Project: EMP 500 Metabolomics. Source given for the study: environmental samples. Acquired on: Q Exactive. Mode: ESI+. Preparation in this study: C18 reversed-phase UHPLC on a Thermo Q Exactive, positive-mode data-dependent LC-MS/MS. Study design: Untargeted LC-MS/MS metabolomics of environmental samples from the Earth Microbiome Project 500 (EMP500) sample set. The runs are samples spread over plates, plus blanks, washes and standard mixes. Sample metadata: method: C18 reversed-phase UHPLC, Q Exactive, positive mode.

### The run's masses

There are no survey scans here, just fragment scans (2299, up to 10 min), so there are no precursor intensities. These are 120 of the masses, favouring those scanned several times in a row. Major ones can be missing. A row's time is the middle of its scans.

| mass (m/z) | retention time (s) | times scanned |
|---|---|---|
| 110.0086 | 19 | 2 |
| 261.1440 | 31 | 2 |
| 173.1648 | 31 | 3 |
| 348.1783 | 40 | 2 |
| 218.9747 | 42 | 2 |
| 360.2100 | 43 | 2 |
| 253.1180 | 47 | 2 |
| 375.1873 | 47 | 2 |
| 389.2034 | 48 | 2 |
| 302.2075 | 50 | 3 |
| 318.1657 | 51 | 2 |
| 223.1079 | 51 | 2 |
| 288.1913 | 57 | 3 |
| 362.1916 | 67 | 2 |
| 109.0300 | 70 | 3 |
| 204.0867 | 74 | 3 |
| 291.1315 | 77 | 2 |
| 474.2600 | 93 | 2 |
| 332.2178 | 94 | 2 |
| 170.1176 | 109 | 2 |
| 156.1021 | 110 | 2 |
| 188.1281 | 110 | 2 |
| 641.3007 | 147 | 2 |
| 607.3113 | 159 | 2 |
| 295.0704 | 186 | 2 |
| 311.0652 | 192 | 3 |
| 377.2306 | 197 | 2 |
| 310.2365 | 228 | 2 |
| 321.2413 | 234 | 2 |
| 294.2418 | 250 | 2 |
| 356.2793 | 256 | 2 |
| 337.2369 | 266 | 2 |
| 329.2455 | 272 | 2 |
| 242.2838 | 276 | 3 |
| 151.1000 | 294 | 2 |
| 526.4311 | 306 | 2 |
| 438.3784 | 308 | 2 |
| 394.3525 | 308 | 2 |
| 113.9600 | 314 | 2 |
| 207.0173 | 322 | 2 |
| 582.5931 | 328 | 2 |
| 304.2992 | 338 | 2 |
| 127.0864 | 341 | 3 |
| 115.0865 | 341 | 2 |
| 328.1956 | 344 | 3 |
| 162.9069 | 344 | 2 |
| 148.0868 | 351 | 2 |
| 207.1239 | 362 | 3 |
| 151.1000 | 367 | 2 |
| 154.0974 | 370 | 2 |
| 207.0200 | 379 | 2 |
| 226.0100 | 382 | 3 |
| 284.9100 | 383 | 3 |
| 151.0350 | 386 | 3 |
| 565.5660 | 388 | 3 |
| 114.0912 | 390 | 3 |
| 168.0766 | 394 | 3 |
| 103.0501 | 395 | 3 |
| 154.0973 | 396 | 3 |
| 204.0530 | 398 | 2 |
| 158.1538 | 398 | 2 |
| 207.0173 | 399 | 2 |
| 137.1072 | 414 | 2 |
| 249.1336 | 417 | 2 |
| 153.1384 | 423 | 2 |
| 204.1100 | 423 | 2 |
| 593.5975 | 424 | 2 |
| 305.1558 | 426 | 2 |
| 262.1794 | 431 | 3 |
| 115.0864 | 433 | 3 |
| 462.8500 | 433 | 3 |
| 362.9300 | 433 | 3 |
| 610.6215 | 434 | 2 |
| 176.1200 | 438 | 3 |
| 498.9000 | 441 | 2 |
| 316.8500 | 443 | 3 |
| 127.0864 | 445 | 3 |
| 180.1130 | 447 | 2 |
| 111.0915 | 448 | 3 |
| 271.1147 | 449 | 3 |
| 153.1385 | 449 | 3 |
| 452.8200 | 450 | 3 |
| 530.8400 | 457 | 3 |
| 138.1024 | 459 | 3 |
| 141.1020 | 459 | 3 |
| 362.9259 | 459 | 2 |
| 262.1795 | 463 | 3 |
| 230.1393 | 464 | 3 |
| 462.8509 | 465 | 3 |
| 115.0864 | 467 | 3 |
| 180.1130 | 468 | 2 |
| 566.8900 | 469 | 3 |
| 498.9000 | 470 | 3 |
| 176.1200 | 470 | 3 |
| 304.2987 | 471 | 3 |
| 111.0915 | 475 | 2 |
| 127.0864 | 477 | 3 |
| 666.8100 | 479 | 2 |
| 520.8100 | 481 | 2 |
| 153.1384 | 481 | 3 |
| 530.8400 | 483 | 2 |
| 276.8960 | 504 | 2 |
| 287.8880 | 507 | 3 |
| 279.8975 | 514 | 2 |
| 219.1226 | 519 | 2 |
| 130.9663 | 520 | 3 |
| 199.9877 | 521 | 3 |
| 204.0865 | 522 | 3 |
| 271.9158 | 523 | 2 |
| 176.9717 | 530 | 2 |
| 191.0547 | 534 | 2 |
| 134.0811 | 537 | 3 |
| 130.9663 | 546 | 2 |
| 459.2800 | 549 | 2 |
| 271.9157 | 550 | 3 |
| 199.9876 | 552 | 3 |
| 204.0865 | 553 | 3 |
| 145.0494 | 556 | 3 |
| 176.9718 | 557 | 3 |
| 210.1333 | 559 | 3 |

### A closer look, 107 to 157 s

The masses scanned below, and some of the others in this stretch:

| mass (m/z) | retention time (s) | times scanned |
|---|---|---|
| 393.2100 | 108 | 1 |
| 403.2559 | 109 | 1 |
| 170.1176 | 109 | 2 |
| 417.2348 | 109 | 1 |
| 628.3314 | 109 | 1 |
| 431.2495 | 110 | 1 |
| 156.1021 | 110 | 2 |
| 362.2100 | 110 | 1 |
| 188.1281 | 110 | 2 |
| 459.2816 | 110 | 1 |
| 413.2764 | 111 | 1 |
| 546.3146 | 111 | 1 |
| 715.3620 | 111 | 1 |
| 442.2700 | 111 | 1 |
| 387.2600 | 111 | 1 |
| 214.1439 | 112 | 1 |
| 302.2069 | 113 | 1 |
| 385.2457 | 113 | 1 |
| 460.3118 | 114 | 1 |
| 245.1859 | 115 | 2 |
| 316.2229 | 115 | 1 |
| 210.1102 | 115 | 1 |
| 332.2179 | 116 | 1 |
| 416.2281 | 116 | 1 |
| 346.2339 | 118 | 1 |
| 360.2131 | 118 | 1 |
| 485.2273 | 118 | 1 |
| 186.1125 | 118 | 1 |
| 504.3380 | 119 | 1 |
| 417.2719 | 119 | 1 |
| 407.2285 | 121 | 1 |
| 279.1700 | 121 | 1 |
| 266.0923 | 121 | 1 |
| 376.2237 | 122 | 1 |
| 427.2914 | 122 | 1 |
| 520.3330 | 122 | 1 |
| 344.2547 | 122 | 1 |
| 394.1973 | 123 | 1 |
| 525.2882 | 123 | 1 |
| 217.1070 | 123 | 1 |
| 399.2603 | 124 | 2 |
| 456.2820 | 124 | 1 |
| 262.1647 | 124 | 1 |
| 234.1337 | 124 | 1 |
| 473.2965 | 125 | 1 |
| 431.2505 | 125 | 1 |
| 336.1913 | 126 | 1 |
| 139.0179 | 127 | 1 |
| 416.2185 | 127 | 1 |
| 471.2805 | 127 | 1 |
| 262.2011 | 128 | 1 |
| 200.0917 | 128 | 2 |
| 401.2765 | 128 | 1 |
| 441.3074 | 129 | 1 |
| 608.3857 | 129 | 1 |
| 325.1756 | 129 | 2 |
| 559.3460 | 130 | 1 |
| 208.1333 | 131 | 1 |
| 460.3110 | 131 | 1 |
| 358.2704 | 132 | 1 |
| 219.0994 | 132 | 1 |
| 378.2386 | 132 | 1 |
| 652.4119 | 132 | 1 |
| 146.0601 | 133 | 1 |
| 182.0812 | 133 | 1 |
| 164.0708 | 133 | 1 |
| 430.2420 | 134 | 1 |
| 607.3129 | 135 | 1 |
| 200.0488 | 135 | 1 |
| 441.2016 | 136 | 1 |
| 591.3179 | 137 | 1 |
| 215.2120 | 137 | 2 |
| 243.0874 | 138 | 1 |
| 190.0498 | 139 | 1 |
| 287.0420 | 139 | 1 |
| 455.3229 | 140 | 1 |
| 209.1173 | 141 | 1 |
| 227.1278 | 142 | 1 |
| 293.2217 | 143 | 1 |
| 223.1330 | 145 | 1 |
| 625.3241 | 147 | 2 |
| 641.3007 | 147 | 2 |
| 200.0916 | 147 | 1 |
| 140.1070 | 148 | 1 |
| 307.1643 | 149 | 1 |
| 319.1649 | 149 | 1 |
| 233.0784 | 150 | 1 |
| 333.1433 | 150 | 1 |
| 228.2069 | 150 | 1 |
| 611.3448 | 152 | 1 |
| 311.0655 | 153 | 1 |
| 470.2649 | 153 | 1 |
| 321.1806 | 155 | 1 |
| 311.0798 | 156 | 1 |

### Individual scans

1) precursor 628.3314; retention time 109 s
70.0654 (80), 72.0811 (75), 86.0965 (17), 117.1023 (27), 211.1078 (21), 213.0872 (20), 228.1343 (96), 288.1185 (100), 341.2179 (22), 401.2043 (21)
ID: Low-mass fragments fit 117.1023 C5H13N2O+, 86.0965 C5H12N+, 72.0811 C4H10N+, 70.0654 C4H8N+. No formula scored well. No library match.

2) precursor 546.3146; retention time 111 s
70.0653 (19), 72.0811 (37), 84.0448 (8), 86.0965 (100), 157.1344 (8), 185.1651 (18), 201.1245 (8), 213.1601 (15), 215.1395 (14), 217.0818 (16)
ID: Ion formula probably C24H44N5O9+. (p = 0.55).
Peaks:
m/z 217.0818 C8H13N2O5+
m/z 215.1395 C10H19N2O3+
m/z 213.1601 C11H21N2O2+
m/z 185.1651 C10H21N2O+
m/z 157.1344 C8H17N2O+
m/z 86.0965 C5H12N+
m/z 84.0448 C4H6NO+
m/z 72.0811 C4H10N+
m/z 70.0653 C4H8N+

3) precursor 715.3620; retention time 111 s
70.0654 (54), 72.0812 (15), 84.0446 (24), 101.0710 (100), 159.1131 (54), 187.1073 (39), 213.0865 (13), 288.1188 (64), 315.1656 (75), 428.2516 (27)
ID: Low-mass fragments fit 159.1131 C7H15N2O2+, 101.0710 C4H9N2O+, 84.0446 C4H6NO+, 72.0812 C4H10N+, 70.0654 C4H8N+. No formula scored well. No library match.

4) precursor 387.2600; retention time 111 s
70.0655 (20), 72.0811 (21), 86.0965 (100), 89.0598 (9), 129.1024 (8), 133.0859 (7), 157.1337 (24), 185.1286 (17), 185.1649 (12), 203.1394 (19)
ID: C18H35N4O5+; most likely C18H34N4O5 as [M+H]+. No structure assigned. (p = 0.88).
Peaks:
m/z 203.1394 C9H19N2O3+ (loss of C9H16N2O2)
m/z 185.1649 C10H21N2O+
m/z 185.1286 C9H17N2O2+
m/z 157.1337 C8H17N2O+
m/z 129.1024 C6H13N2O+
m/z 86.0965 C5H12N+
m/z 72.0811 C4H10N+
m/z 70.0655 C4H8N+
Structure candidates for C18H34N4O5 [M+H]+, most likely first:
0.09 CCC(C)C(N)C(=O)NC(C)C(=O)NC(C)C(=O)NC(C(=O)O)C(C)CC
0.06 CCC(C)C(NC(=O)C(NC(=O)C(C)NC(=O)C(C)N)C(C)CC)C(=O)O
0.03 CCC(C)C(NC(=O)C(C)NC(=O)C(C)NC(=O)C(N)CC(C)C)C(=O)O (in silico)
0.82 other

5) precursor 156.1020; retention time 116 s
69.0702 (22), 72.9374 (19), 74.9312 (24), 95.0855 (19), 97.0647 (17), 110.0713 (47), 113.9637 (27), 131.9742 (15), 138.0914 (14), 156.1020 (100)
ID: The ion is C8H14NO2+.

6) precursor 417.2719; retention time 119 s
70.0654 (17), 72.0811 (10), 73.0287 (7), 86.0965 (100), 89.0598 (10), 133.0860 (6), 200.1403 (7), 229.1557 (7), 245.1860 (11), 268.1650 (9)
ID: C19H37N4O6+; most likely C19H36N4O6 as [M+H]+. No structure assigned. (p = 0.94). Class: Polypeptides.
Peaks:
m/z 268.1650 C13H22N3O3+ (loss of C6H15NO3)
m/z 245.1860 C12H25N2O3+ (loss of C7H12N2O3)
m/z 229.1557 C11H21N2O3+ (loss of C8H16N2O3)
m/z 133.0860 C6H13O3+
m/z 89.0598 C4H9O2+
m/z 86.0965 C5H12N+
m/z 73.0287 C3H5O2+
m/z 72.0811 C4H10N+
m/z 70.0654 C4H8N+
Structure candidates for C19H36N4O6 [M+H]+, most likely first:
0.07 CCC(C)C(NC(=O)C(CC(C)C)NC(=O)C(NC(=O)C(C)N)C(C)O)C(=O)O (in silico)
0.04 CCC(C)C(NC(=O)C(NC(=O)C(C)N)C(C)O)C(=O)NC(CC(C)C)C(=O)O (in silico)
0.03 CCC(C)C(NC(=O)C(NC(=O)C(NC(=O)C(C)N)C(C)O)C(C)CC)C(=O)O (in silico)
0.86 other

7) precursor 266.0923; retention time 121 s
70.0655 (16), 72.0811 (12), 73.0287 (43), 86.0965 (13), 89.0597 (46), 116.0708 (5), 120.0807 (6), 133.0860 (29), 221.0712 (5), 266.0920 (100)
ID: Losses from the precursor: CH3NO to 221.0712. Low-mass fragments fit 133.0860 C6H13O3+, 120.0807 C8H10N+, 116.0708 C5H10NO2+, 86.0965 C5H12N+, 73.0287 C3H5O2+, 72.0811 C4H10N+, 70.0655 C4H8N+. No formula scored well. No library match.

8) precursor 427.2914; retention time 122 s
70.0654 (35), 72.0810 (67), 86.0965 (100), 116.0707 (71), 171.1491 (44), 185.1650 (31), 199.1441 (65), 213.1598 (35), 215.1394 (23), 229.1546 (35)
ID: C21H39N4O5+; most likely C21H38N4O5 as [M+H]+. No structure assigned. (p = 0.99).
Peaks:
m/z 229.1546 C11H21N2O3+ (loss of C10H18N2O2)
m/z 215.1394 C10H19N2O3+
m/z 213.1598 C11H21N2O2+
m/z 199.1441 C10H19N2O2+
m/z 185.1650 C10H21N2O+
m/z 171.1491 C9H19N2O+
m/z 116.0707 C5H10NO2+
m/z 86.0965 C5H12N+
m/z 72.0810 C4H10N+
m/z 70.0654 C4H8N+
Structure candidates for C21H38N4O5 [M+H]+, most likely first:
0.05 CC(C)CC(N)C(=O)NC(C(=O)NC(C(=O)N1CCCC1C(=O)O)C(C)C)C(C)C (in silico)
0.05 CCC(C)C(N)C(=O)NC(C(=O)NC(C(=O)N1CCCC1C(=O)O)C(C)C)C(C)C (in silico)
0.90 other

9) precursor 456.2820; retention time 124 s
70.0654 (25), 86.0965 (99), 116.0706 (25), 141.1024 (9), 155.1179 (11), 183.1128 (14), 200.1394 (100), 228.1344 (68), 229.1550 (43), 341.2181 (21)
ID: C21H38N5O6+; most likely C21H37N5O6 as [M+H]+. No structure assigned. (p = 1.00).
Peaks:
m/z 341.2181 C16H29N4O4+ (loss of C5H9NO2)
m/z 229.1550 C11H21N2O3+
m/z 228.1344 C10H18N3O3+
m/z 200.1394 C9H18N3O2+
m/z 183.1128 C9H15N2O2+
m/z 155.1179 C8H15N2O+
m/z 141.1024 C7H13N2O+
m/z 116.0706 C5H10NO2+
m/z 86.0965 C5H12N+
m/z 70.0654 C4H8N+

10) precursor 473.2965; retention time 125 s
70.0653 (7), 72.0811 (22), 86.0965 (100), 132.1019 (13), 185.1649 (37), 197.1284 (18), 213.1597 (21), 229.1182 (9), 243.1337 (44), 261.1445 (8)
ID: C22H41N4O7+; most likely C22H40N4O7 as [M+H]+. No structure assigned. (p = 0.98).
Peaks:
m/z 261.1445 C11H21N2O5+
m/z 243.1337 C11H19N2O4+
m/z 229.1182 C10H17N2O4+
m/z 213.1597 C11H21N2O2+
m/z 197.1284 C10H17N2O2+
m/z 185.1649 C10H21N2O+
m/z 132.1019 C6H14NO2+
m/z 86.0965 C5H12N+
m/z 72.0811 C4H10N+
m/z 70.0653 C4H8N+

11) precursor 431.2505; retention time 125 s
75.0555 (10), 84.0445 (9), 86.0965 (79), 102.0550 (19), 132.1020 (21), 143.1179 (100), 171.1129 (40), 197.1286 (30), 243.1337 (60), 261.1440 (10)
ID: C19H35N4O7+; most likely C19H34N4O7 as [M+H]+. No structure assigned. (p = 0.96). Class: Polypeptides.
Peaks:
m/z 261.1440 C11H21N2O5+ (loss of C8H14N2O2)
m/z 243.1337 C11H19N2O4+ (loss of C8H16N2O3)
m/z 197.1286 C10H17N2O2+
m/z 171.1129 C8H15N2O2+
m/z 143.1179 C7H15N2O+
m/z 132.1020 C6H14NO2+
m/z 102.0550 C4H8NO2+
m/z 86.0965 C5H12N+
m/z 84.0445 C4H6NO+
m/z 75.0555 C2H7N2O+

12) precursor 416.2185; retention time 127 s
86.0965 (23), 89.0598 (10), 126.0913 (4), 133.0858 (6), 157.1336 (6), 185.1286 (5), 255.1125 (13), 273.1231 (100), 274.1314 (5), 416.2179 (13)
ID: Low-mass fragments fit 157.1336 C8H17N2O+, 89.0598 C4H9O2+, 86.0965 C5H12N+. Formula candidates: C22H30N3O5+ 0.16. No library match.

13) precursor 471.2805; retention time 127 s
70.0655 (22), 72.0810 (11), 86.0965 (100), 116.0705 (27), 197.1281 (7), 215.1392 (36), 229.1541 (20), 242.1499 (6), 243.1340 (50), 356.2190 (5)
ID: C22H39N4O7+; most likely C22H38N4O7 as [M+H]+. No structure assigned. (p = 0.98).
Peaks:
m/z 356.2190 C17H30N3O5+ (loss of C5H9NO2)
m/z 243.1340 C11H19N2O4+
m/z 242.1499 C11H20N3O3+
m/z 229.1541 C11H21N2O3+
m/z 215.1392 C10H19N2O3+
m/z 197.1281 C10H17N2O2+
m/z 116.0705 C5H10NO2+
m/z 86.0965 C5H12N+
m/z 72.0810 C4H10N+
m/z 70.0655 C4H8N+

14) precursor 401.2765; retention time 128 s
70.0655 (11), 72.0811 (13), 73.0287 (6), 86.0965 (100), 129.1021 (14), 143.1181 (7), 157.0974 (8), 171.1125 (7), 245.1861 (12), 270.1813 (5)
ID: C19H37N4O5+; most likely C19H36N4O5 as [M+H]+. No structure assigned. (p = 0.97). Class: Polypeptides.
Peaks:
m/z 270.1813 C13H24N3O3+ (loss of C6H13NO2)
m/z 245.1861 C12H25N2O3+ (loss of C7H12N2O2)
m/z 171.1125 C8H15N2O2+
m/z 157.0974 C7H13N2O2+
m/z 143.1181 C7H15N2O+
m/z 129.1021 C6H13N2O+
m/z 86.0965 C5H12N+
m/z 73.0287 C3H5O2+
m/z 72.0811 C4H10N+
m/z 70.0655 C4H8N+

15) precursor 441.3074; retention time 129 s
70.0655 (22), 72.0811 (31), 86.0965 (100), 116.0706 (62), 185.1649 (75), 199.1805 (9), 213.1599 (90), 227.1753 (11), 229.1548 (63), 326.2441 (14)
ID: C22H41N4O5+; most likely C22H40N4O5 as [M+H]+. No structure assigned. (p = 0.98).
Peaks:
m/z 326.2441 C17H32N3O3+ (loss of C5H9NO2)
m/z 229.1548 C11H21N2O3+
m/z 227.1753 C12H23N2O2+
m/z 213.1599 C11H21N2O2+
m/z 199.1805 C11H23N2O+
m/z 185.1649 C10H21N2O+
m/z 116.0706 C5H10NO2+
m/z 86.0965 C5H12N+
m/z 72.0811 C4H10N+
m/z 70.0655 C4H8N+

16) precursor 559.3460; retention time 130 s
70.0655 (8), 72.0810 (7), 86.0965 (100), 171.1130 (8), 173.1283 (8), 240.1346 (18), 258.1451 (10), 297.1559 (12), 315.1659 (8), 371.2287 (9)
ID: C25H47N6O8+; most likely C25H46N6O8 as [M+H]+. No structure assigned. (p = 0.96). Class: Carboxylic acids and derivatives.
Peaks:
m/z 371.2287 C17H31N4O5+ (loss of C8H16N2O3)
m/z 315.1659 C13H23N4O5+
m/z 258.1451 C11H20N3O4+
m/z 240.1346 C11H18N3O3+
m/z 173.1283 C8H17N2O2+
m/z 171.1130 C8H15N2O2+
m/z 86.0965 C5H12N+
m/z 72.0810 C4H10N+
m/z 70.0655 C4H8N+

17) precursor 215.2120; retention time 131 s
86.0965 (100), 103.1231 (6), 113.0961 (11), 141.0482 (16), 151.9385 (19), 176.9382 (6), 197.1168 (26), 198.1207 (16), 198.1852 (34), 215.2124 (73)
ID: C12H27N2O+; most likely C12H26N2O as [M+H]+. No structure assigned. (p = 0.97). Class: Carboximidic acids and derivatives.
Peaks:
m/z 215.2124 C12H27N2O+ precursor
m/z 198.1852 C12H24NO+ (loss of NH3)
m/z 113.0961 C7H13O+ (loss of C5H14N2)
m/z 103.1231 C5H15N2+ (loss of C7H12O)
m/z 86.0965 C5H12N+ (loss of C7H15NO)

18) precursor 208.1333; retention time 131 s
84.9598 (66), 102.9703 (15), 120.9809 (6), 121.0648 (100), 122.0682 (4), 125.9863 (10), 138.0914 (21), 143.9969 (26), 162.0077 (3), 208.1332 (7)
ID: The ion is C12H18NO2+. (p = 1.00). Class: Phenols.
Peaks:
m/z 208.1332 C12H18NO2+ precursor
m/z 138.0914 C8H12NO+ (loss of C4H6O)
m/z 121.0648 C8H9O+ (loss of C4H9NO)

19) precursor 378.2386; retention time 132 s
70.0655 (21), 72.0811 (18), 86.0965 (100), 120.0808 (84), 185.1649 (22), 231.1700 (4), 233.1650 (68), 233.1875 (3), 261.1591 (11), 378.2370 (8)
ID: C20H32N3O4+; most likely C20H31N3O4 as [M+H]+. No structure assigned. (p = 0.99).
Peaks:
m/z 378.2370 C20H32N3O4+ precursor
m/z 261.1591 C15H21N2O2+ (loss of C5H11NO2)
m/z 233.1650 C14H21N2O+ (loss of C6H11NO3)
m/z 185.1649 C10H21N2O+ (loss of C10H11NO3)
m/z 120.0808 C8H10N+
m/z 86.0965 C5H12N+
m/z 72.0811 C4H10N+
m/z 70.0655 C4H8N+
Structure candidates for C20H31N3O4 [M+H]+, most likely first:
0.23 Ile-Phe-Val, CCC(C)C(N)C(=O)NC(Cc1ccccc1)C(=O)NC(C(=O)O)C(C)C
0.05 Leu-Phe-Val, CC(C)CC(N)C(=O)NC(Cc1ccccc1)C(=O)NC(C(=O)O)C(C)C
0.04 Leu-Val-Phe, CC(C)CC(N)C(=O)NC(C(=O)NC(Cc1ccccc1)C(=O)O)C(C)C
0.68 other

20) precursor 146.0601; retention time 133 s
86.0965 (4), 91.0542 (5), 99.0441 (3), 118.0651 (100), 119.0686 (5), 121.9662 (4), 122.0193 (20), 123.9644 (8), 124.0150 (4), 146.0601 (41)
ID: The ion is C9H8NO+. (p = 1.00). Class: Indoles and derivatives.
Peaks:
m/z 146.0601 C9H8NO+ precursor
m/z 118.0651 C8H8N+ (loss of CO)
m/z 91.0542 C7H7+ (loss of C2HNO)

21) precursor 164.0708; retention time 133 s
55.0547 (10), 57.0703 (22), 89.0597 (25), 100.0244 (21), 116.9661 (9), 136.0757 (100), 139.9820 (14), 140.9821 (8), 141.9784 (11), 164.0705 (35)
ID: The ion is C9H10NO2+. (p = 1.00).
Peaks:
m/z 164.0705 C9H10NO2+ precursor
m/z 136.0757 C8H10NO+ (loss of CO)
m/z 55.0547 C4H7+ (loss of C5H3NO2)
Structure candidates for C9H11NO3 [M+H-H2O]+, most likely first:
0.15 Tyrosine, NC(Cc1ccc(O)cc1)C(=O)O
0.85 other

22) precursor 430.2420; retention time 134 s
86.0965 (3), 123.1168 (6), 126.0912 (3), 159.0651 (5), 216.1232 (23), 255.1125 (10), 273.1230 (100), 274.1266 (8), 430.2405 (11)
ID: Ion formula probably C21H36NO8+. This scan alone may not settle the call.

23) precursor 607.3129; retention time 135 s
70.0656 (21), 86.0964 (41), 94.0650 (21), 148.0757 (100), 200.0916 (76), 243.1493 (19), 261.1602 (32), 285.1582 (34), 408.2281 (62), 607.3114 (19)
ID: [M+H]+ of C33H42N4O7; a weak lead is C=CC1=C(C)C(Cc2[nH]c(Cc3[nH]c(C=C4NC(=O)C(C)C4CC)c(C)c3CC(O)C(=O)O)c(CCC(=O)O)c2C)NC1=O or something close to it. (p = 0.51).
Peaks:
m/z 607.3114 C33H43N4O7+ precursor
m/z 408.2281 C24H30N3O3+ (loss of C9H13NO4)
m/z 285.1582 C17H21N2O2+
m/z 261.1602 C15H21N2O2+
m/z 243.1493 C15H19N2O+
m/z 200.0916 C9H14NO4+
m/z 148.0757 C9H10NO+
m/z 94.0650 C6H8N+
m/z 86.0964 C5H12N+
m/z 70.0656 C4H8N+

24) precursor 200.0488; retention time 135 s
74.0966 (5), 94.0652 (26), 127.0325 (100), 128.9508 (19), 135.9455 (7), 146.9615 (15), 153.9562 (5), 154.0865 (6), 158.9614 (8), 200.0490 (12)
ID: Low-mass fragments fit 94.0652 C6H8N+. Formula candidates: C7H10N3O2S+ 0.12. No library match.

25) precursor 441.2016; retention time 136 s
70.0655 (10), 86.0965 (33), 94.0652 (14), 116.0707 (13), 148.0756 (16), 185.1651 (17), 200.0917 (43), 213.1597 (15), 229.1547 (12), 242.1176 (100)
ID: Formula candidates: C24H29N2O6+ 0.61. If right, neutral C24H28N2O6, [M+H]+. If C24H29N2O6+: fragment formulas: 242.1176 C15H16NO2+, 229.1547 C11H21N2O3+, 213.1597 C11H21N2O2+, 200.0917 C9H14NO4+, 185.1651 C10H21N2O+, 148.0756 C9H10NO+, 116.0707 C5H10NO2+, 94.0652 C6H8N+, 86.0965 C5H12N+, 70.0655 C4H8N+. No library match.

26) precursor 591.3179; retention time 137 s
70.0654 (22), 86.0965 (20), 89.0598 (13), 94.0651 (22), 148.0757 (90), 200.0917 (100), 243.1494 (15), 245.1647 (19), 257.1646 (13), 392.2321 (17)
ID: The ion is C33H43N4O6+. (p = 0.93). Class: Tetrapyrroles and derivatives.
Peaks:
m/z 392.2321 C24H30N3O2+ (loss of C9H13NO4)
m/z 257.1646 C16H21N2O+
m/z 245.1647 C15H21N2O+
m/z 243.1494 C15H19N2O+
m/z 200.0917 C9H14NO4+
m/z 148.0757 C9H10NO+
m/z 94.0651 C6H8N+
m/z 86.0965 C5H12N+
m/z 70.0654 C4H8N+

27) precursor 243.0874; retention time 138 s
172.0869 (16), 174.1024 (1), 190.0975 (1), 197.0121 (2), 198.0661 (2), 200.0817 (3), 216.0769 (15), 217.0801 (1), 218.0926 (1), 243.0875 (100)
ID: Neutral formula C12H10N4O2 ([M+H]+); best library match lumichrome, SMILES Cc1cc2nc3nc(O)nc(O)c3nc2cc1C. Compound class: Organoheterocyclic compounds > Pteridines and derivatives.
Peaks:
m/z 243.0875 C12H11N4O2+ precursor
m/z 216.0769 C11H10N3O2+ (loss of HCN)
m/z 200.0817 C11H10N3O+ (loss of HNCO)
m/z 198.0661 C11H8N3O+ (loss of CH3NO)
m/z 172.0869 C10H10N3+ (loss of C2HNO2)

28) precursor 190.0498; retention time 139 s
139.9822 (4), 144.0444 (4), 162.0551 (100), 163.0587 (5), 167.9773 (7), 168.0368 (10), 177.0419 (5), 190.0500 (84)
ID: Likely Kynurenic acid, O=C(O)c1cc(=O)c2ccccc2[nH]1 (C10H7NO3, [M+H]+). (p = 0.76). Class: Quinolines and derivatives.
Peaks:
m/z 190.0500 C10H8NO3+ precursor
m/z 162.0551 C9H8NO2+ (loss of CO)
m/z 144.0444 C9H6NO+ (loss of CH2O2)
Structure candidates for C10H7NO3 [M+H]+, most likely first:
0.76 Kynurenic acid, O=C(O)c1cc(=O)c2ccccc2[nH]1
0.24 other

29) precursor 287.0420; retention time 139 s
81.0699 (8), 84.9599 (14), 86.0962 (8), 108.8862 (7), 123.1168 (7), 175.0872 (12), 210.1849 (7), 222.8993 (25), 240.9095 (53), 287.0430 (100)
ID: Low-mass fragments fit 86.0962 C5H12N+, 81.0699 C6H9+. No formula scored well. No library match.

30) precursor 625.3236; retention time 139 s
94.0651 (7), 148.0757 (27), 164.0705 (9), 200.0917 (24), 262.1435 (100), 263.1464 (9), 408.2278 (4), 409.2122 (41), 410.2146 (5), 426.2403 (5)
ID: Ion formula probably C33H45N4O8+. This ion alone may not settle the call. (p = 0.69).
Peaks:
m/z 409.2122 C24H29N2O4+
m/z 408.2278 C24H30N3O3+
m/z 262.1435 C15H20NO3+
m/z 200.0917 C9H14NO4+
m/z 164.0705 C9H10NO2+
m/z 148.0757 C9H10NO+
m/z 94.0651 C6H8N+

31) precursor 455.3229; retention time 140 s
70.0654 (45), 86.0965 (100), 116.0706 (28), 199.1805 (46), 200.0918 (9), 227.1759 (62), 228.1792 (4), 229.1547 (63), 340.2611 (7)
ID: C23H43N4O5+; most likely C23H42N4O5 as [M+H]+. No structure assigned. (p = 0.98). Class: Polypeptides.
Peaks:
m/z 229.1547 C11H21N2O3+
m/z 227.1759 C12H23N2O2+
m/z 200.0918 C9H14NO4+
m/z 199.1805 C11H23N2O+
m/z 116.0706 C5H10NO2+
m/z 86.0965 C5H12N+
m/z 70.0654 C4H8N+

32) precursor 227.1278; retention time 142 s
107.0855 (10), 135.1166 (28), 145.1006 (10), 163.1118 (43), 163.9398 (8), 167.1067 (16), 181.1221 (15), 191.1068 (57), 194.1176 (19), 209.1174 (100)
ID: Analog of Loliolide (CC1(C)CC(O)CC2(C)OC(=O)C=C12); mass difference +30.0106, +CH2O. Ion C12H19O4+, neutral C12H18O4. The link is tentative.
Peaks:
m/z 209.1174 C12H17O3+ (loss of H2O)
m/z 191.1068 C12H15O2+ (loss of 2 H2O)
m/z 181.1221 C11H17O2+ (loss of CH2O2)
m/z 167.1067 C10H15O2+ (loss of C2H4O2)
m/z 163.1118 C11H15O+ (loss of CH2O2 + H2O)
m/z 135.1166 C10H15+ (loss of C2H4O4)
m/z 107.0855 C8H11+ (loss of C4H8O4)

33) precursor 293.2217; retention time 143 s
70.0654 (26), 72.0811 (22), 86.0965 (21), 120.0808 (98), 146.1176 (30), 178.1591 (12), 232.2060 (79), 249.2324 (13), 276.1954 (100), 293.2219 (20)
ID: C17H29N2O2+; most likely C17H28N2O2 as [M+H]+. No structure assigned. (p = 0.82).
Peaks:
m/z 293.2219 C17H29N2O2+ precursor
m/z 276.1954 C17H26NO2+ (loss of NH3)
m/z 249.2324 C16H29N2+ (loss of CO2)
m/z 232.2060 C16H26N+ (loss of CH3NO2)
m/z 178.1591 C12H20N+ (loss of C5H9NO2)
m/z 146.1176 C7H16NO2+ (loss of C10H13N)
m/z 120.0808 C8H10N+ (loss of C9H19NO2)
m/z 86.0965 C5H12N+
m/z 72.0811 C4H10N+
m/z 70.0654 C4H8N+

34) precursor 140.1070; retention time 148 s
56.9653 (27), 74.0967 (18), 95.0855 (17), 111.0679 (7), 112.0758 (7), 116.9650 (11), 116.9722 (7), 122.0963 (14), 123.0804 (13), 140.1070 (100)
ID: The ion is C8H14NO+. (p = 0.97).
Peaks:
m/z 140.1070 C8H14NO+ precursor
m/z 123.0804 C8H11O+ (loss of NH3)
m/z 122.0963 C8H12N+ (loss of H2O)
m/z 112.0758 C6H10NO+ (loss of C2H4)
m/z 95.0855 C7H11+ (loss of CH3NO)
m/z 74.0967 C4H12N+ (loss of C4H2O)

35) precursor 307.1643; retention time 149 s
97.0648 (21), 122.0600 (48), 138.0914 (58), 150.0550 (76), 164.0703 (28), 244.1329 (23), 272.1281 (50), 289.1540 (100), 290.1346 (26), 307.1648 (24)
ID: The ion is C16H23N2O4+. (p = 0.98).
Peaks:
m/z 307.1648 C16H23N2O4+ precursor
m/z 289.1540 C16H21N2O3+ (loss of H2O)
m/z 272.1281 C16H18NO3+ (loss of H2O + NH3)
m/z 244.1329 C15H18NO2+ (loss of CH5NO2)
m/z 164.0703 C9H10NO2+ (loss of C7H13NO2)
m/z 150.0550 C8H8NO2+ (loss of C8H15NO2)
m/z 138.0914 C8H12NO+ (loss of C8H11NO3)
m/z 122.0600 C7H8NO+ (loss of C9H15NO3)
m/z 97.0648 C6H9O+

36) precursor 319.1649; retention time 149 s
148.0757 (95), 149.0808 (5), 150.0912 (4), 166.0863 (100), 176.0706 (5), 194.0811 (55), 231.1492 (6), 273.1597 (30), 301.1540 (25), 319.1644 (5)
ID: C17H23N2O4+; most likely C17H22N2O4 as [M+H]+. No structure assigned. (p = 0.96).
Peaks:
m/z 319.1644 C17H23N2O4+ precursor
m/z 301.1540 C17H21N2O3+ (loss of H2O)
m/z 273.1597 C16H21N2O2+ (loss of CH2O2)
m/z 231.1492 C14H19N2O+ (loss of C3H4O3)
m/z 194.0811 C10H12NO3+ (loss of C7H11NO)
m/z 176.0706 C10H10NO2+ (loss of C7H13NO2)
m/z 166.0863 C9H12NO2+ (loss of C8H11NO2)
m/z 150.0912 C9H12NO+ (loss of C8H11NO3)
m/z 148.0757 C9H10NO+ (loss of C8H13NO3)

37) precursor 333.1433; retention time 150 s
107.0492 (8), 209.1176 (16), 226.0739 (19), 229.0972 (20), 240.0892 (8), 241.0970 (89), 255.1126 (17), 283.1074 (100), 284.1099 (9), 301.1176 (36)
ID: C17H21N2O5+; most likely C17H20N2O5 as [M+H]+. No structure assigned. (p = 0.97).
Peaks:
m/z 301.1176 C16H17N2O4+ (loss of CH4O)
m/z 283.1074 C16H15N2O3+
m/z 255.1126 C15H15N2O2+ (loss of C2H6O3)
m/z 241.0970 C14H13N2O2+ (loss of C3H8O3)
m/z 229.0972 C13H13N2O2+ (loss of C4H8O3)
m/z 226.0739 C13H10N2O2+•
m/z 209.1176 C12H17O3+ (loss of C5H4N2O2)
m/z 107.0492 C7H7O+

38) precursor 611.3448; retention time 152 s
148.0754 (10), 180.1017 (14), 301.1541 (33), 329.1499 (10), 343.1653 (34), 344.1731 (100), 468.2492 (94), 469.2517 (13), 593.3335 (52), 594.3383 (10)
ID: C33H47N4O7+; most likely C33H46N4O7 as [M+H]+. No structure assigned. (p = 0.96). Class: Tetrapyrroles and derivatives.
Peaks:
m/z 593.3335 C33H45N4O6+ (loss of H2O)
m/z 468.2492 C26H34N3O5+ (loss of C7H13NO2)
m/z 344.1731 C19H24N2O4+•
m/z 343.1653 C19H23N2O4+
m/z 329.1499 C18H21N2O4+
m/z 301.1541 C17H21N2O3+
m/z 180.1017 C10H14NO2+
m/z 148.0754 C9H10NO+

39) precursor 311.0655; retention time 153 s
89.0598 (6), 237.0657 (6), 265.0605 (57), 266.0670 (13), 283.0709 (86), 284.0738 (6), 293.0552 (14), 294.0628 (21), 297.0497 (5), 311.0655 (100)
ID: C16H11N2O5+; most likely C16H10N2O5 as [M+H]+. No structure assigned. (p = 0.84).
Peaks:
m/z 311.0655 C16H11N2O5+ precursor
m/z 297.0497 C15H9N2O5+ (loss of CH2)
m/z 294.0628 C16H10N2O4+•
m/z 293.0552 C16H9N2O4+ (loss of H2O)
m/z 283.0709 C15H11N2O4+ (loss of CO)
m/z 265.0605 C15H9N2O3+ (loss of CH2O2)
m/z 237.0657 C14H9N2O2+ (loss of C2H2O3)

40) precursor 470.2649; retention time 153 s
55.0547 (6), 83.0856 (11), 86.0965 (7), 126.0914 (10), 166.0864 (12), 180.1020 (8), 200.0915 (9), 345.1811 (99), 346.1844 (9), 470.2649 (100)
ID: The ion is C26H36N3O5+. Possibly formed in the source. (p = 0.90).
Peaks:
m/z 470.2649 C26H36N3O5+ precursor
m/z 345.1811 C19H25N2O4+ (loss of C7H11NO)
m/z 200.0915 C9H14NO4+
m/z 180.1020 C10H14NO2+
m/z 166.0864 C9H12NO2+
m/z 126.0914 C7H12NO+
m/z 86.0965 C5H12N+
m/z 83.0856 C6H11+
m/z 55.0547 C4H7+

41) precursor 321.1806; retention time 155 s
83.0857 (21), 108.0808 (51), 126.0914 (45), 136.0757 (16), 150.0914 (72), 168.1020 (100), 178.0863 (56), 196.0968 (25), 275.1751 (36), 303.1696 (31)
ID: C17H25N2O4+; most likely C17H24N2O4 as [M+H]+. No structure assigned. (p = 0.92).
Peaks:
m/z 303.1696 C17H23N2O3+ (loss of H2O)
m/z 275.1751 C16H23N2O2+ (loss of CH2O2)
m/z 196.0968 C10H14NO3+ (loss of C7H11NO)
m/z 178.0863 C10H12NO2+ (loss of C7H13NO2)
m/z 168.1020 C9H14NO2+ (loss of C8H11NO2)
m/z 150.0914 C9H12NO+ (loss of C8H13NO3)
m/z 136.0757 C8H10NO+ (loss of C9H15NO3)
m/z 126.0914 C7H12NO+ (loss of C10H13NO3)
m/z 108.0808 C7H10N+
m/z 83.0857 C6H11+

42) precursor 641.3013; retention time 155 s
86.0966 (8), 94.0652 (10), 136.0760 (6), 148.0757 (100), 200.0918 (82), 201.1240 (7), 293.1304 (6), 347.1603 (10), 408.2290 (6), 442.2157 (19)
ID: Low-mass fragments fit 136.0760 C8H10NO+, 94.0652 C6H8N+, 86.0966 C5H12N+. No formula scored well. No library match.

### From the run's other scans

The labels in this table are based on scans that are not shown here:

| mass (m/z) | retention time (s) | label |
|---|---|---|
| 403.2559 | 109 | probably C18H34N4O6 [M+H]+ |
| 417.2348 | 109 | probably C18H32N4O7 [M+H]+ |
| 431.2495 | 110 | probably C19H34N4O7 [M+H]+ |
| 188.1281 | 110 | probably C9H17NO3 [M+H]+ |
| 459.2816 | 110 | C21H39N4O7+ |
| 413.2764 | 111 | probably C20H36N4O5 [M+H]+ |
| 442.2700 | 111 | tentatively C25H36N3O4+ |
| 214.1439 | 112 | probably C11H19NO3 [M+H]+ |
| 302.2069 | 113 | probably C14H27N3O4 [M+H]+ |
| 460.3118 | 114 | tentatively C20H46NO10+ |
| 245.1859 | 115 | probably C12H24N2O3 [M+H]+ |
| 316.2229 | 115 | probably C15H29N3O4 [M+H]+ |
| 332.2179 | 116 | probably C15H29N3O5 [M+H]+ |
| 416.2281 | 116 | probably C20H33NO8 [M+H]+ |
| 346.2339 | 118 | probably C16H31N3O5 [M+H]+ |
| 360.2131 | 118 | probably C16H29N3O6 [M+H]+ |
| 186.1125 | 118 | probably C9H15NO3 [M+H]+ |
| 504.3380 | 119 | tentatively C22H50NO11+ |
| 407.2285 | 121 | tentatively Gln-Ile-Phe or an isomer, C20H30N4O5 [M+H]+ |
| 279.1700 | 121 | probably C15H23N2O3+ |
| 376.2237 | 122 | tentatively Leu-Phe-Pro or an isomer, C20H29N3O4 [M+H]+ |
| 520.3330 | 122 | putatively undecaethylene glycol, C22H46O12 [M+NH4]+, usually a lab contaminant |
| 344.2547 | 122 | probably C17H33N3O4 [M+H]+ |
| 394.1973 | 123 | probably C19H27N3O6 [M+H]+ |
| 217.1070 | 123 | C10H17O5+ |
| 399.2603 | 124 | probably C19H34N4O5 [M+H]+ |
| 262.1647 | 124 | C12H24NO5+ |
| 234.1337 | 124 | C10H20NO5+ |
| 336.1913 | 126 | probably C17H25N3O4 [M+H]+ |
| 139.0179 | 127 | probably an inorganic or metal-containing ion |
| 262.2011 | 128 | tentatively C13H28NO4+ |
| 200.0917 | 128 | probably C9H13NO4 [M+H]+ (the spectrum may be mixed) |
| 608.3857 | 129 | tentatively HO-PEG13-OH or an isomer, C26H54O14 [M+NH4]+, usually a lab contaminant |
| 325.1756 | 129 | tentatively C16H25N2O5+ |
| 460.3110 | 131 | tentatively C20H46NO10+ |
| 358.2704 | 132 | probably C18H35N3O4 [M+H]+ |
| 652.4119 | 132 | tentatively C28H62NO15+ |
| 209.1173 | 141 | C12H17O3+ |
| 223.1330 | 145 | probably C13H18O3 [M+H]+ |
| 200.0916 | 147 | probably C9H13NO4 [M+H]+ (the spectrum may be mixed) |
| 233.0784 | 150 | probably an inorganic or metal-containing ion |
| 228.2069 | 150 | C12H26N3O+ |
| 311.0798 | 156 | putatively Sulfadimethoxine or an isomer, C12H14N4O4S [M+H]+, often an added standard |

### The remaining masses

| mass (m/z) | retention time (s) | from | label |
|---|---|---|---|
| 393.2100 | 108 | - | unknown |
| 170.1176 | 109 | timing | probably [M+H-H2O]+ of the molecule that gives 188.1281 (C9H17NO3) |
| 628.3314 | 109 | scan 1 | unknown |
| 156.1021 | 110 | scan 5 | probably C8H14NO2+ |
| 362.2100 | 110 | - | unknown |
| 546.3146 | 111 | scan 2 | tentatively C24H44N5O9+ |
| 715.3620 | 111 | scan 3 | unknown |
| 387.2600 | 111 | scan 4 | probably C18H34N4O5 [M+H]+ |
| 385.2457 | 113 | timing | probably [M+H-H2O]+ of the molecule that gives 403.2559 (C18H34N4O6) |
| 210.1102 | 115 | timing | probably [M+Na]+ of the molecule that gives 188.1281 (C9H17NO3) |
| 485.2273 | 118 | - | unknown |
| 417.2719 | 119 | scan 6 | probably C19H36N4O6 [M+H]+ |
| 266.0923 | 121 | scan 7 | unknown |
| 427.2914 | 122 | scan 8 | probably C21H38N4O5 [M+H]+ |
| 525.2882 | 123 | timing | probably [M+Na]+ of the molecule that gives 520.3330 (putatively undecaethylene glycol), usually a lab contaminant |
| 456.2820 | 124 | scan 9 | probably C21H37N5O6 [M+H]+ |
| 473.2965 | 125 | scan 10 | probably C22H40N4O7 [M+H]+ |
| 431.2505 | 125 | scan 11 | probably C19H34N4O7 [M+H]+ |
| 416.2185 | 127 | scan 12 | unknown |
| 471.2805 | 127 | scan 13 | probably C22H38N4O7 [M+H]+ |
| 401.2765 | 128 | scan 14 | probably C19H36N4O5 [M+H]+ |
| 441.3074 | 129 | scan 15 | probably C22H40N4O5 [M+H]+ |
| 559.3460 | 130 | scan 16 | probably C25H46N6O8 [M+H]+ |
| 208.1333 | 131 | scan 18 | C12H18NO2+ |
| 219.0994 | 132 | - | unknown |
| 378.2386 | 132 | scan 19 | probably C20H31N3O4 [M+H]+ |
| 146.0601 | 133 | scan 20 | C9H8NO+ |
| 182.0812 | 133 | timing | probably [M+H-H2O]+ of the molecule that gives 200.0917 (C9H13NO4) |
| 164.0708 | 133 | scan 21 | C9H10NO2+ |
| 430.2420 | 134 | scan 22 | tentatively C21H36NO8+ |
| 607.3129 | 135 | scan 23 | tentatively C=CC1=C(C)C(Cc2[nH]c(Cc3[nH]c(C=C4NC(=O)C(C)C4CC)c(C)c3CC(O)C(=O)O)c(CCC(=O)O)c2C)NC1=O or an isomer, C33H42N4O7 [M+H]+ |
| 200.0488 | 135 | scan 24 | unknown |
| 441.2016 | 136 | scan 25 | unknown |
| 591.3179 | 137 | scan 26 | C33H43N4O6+ |
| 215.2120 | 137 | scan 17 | probably C12H26N2O [M+H]+ |
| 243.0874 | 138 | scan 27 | putatively lumichrome, C12H10N4O2 [M+H]+ |
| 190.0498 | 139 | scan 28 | likely Kynurenic acid, C10H7NO3 [M+H]+ |
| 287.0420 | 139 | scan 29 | unknown |
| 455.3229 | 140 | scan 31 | probably C23H42N4O5 [M+H]+ |
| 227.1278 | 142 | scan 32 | C12H19O4+ |
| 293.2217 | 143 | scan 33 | probably C17H28N2O2 [M+H]+ |
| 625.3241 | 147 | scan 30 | tentatively C33H45N4O8+ |
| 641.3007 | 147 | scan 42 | unknown |
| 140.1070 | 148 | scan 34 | C8H14NO+ |
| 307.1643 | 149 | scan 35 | C16H23N2O4+ |
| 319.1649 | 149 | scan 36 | probably C17H22N2O4 [M+H]+ |
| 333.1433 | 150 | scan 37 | probably C17H20N2O5 [M+H]+ |
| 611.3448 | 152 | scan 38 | probably C33H46N4O7 [M+H]+ |
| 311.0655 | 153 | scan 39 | probably C16H10N2O5 [M+H]+ |
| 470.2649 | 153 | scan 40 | probably C26H36N3O5+ |
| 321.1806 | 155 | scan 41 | probably C17H24N2O4 [M+H]+ |

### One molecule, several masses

- At 109 s, 2 masses probably come from one molecule, C18H34N4O6: 403.2559 [M+H]+ and 385.2457 [M+H-H2O]+.
- At 110 s, 3 masses probably come from one molecule, C9H17NO3: 188.1281 [M+H]+, 210.1102 [M+Na]+ and 170.1176 [M+H-H2O]+.
- At 122 s, 2 masses probably come from one molecule, putatively undecaethylene glycol (C22H46O12), usually a lab contaminant: 520.3330 [M+NH4]+ and 525.2882 [M+Na]+.
- At 128 s, 2 masses probably come from one molecule, C9H13NO4: 200.0917 [M+H]+ and 182.0812 [M+H-H2O]+.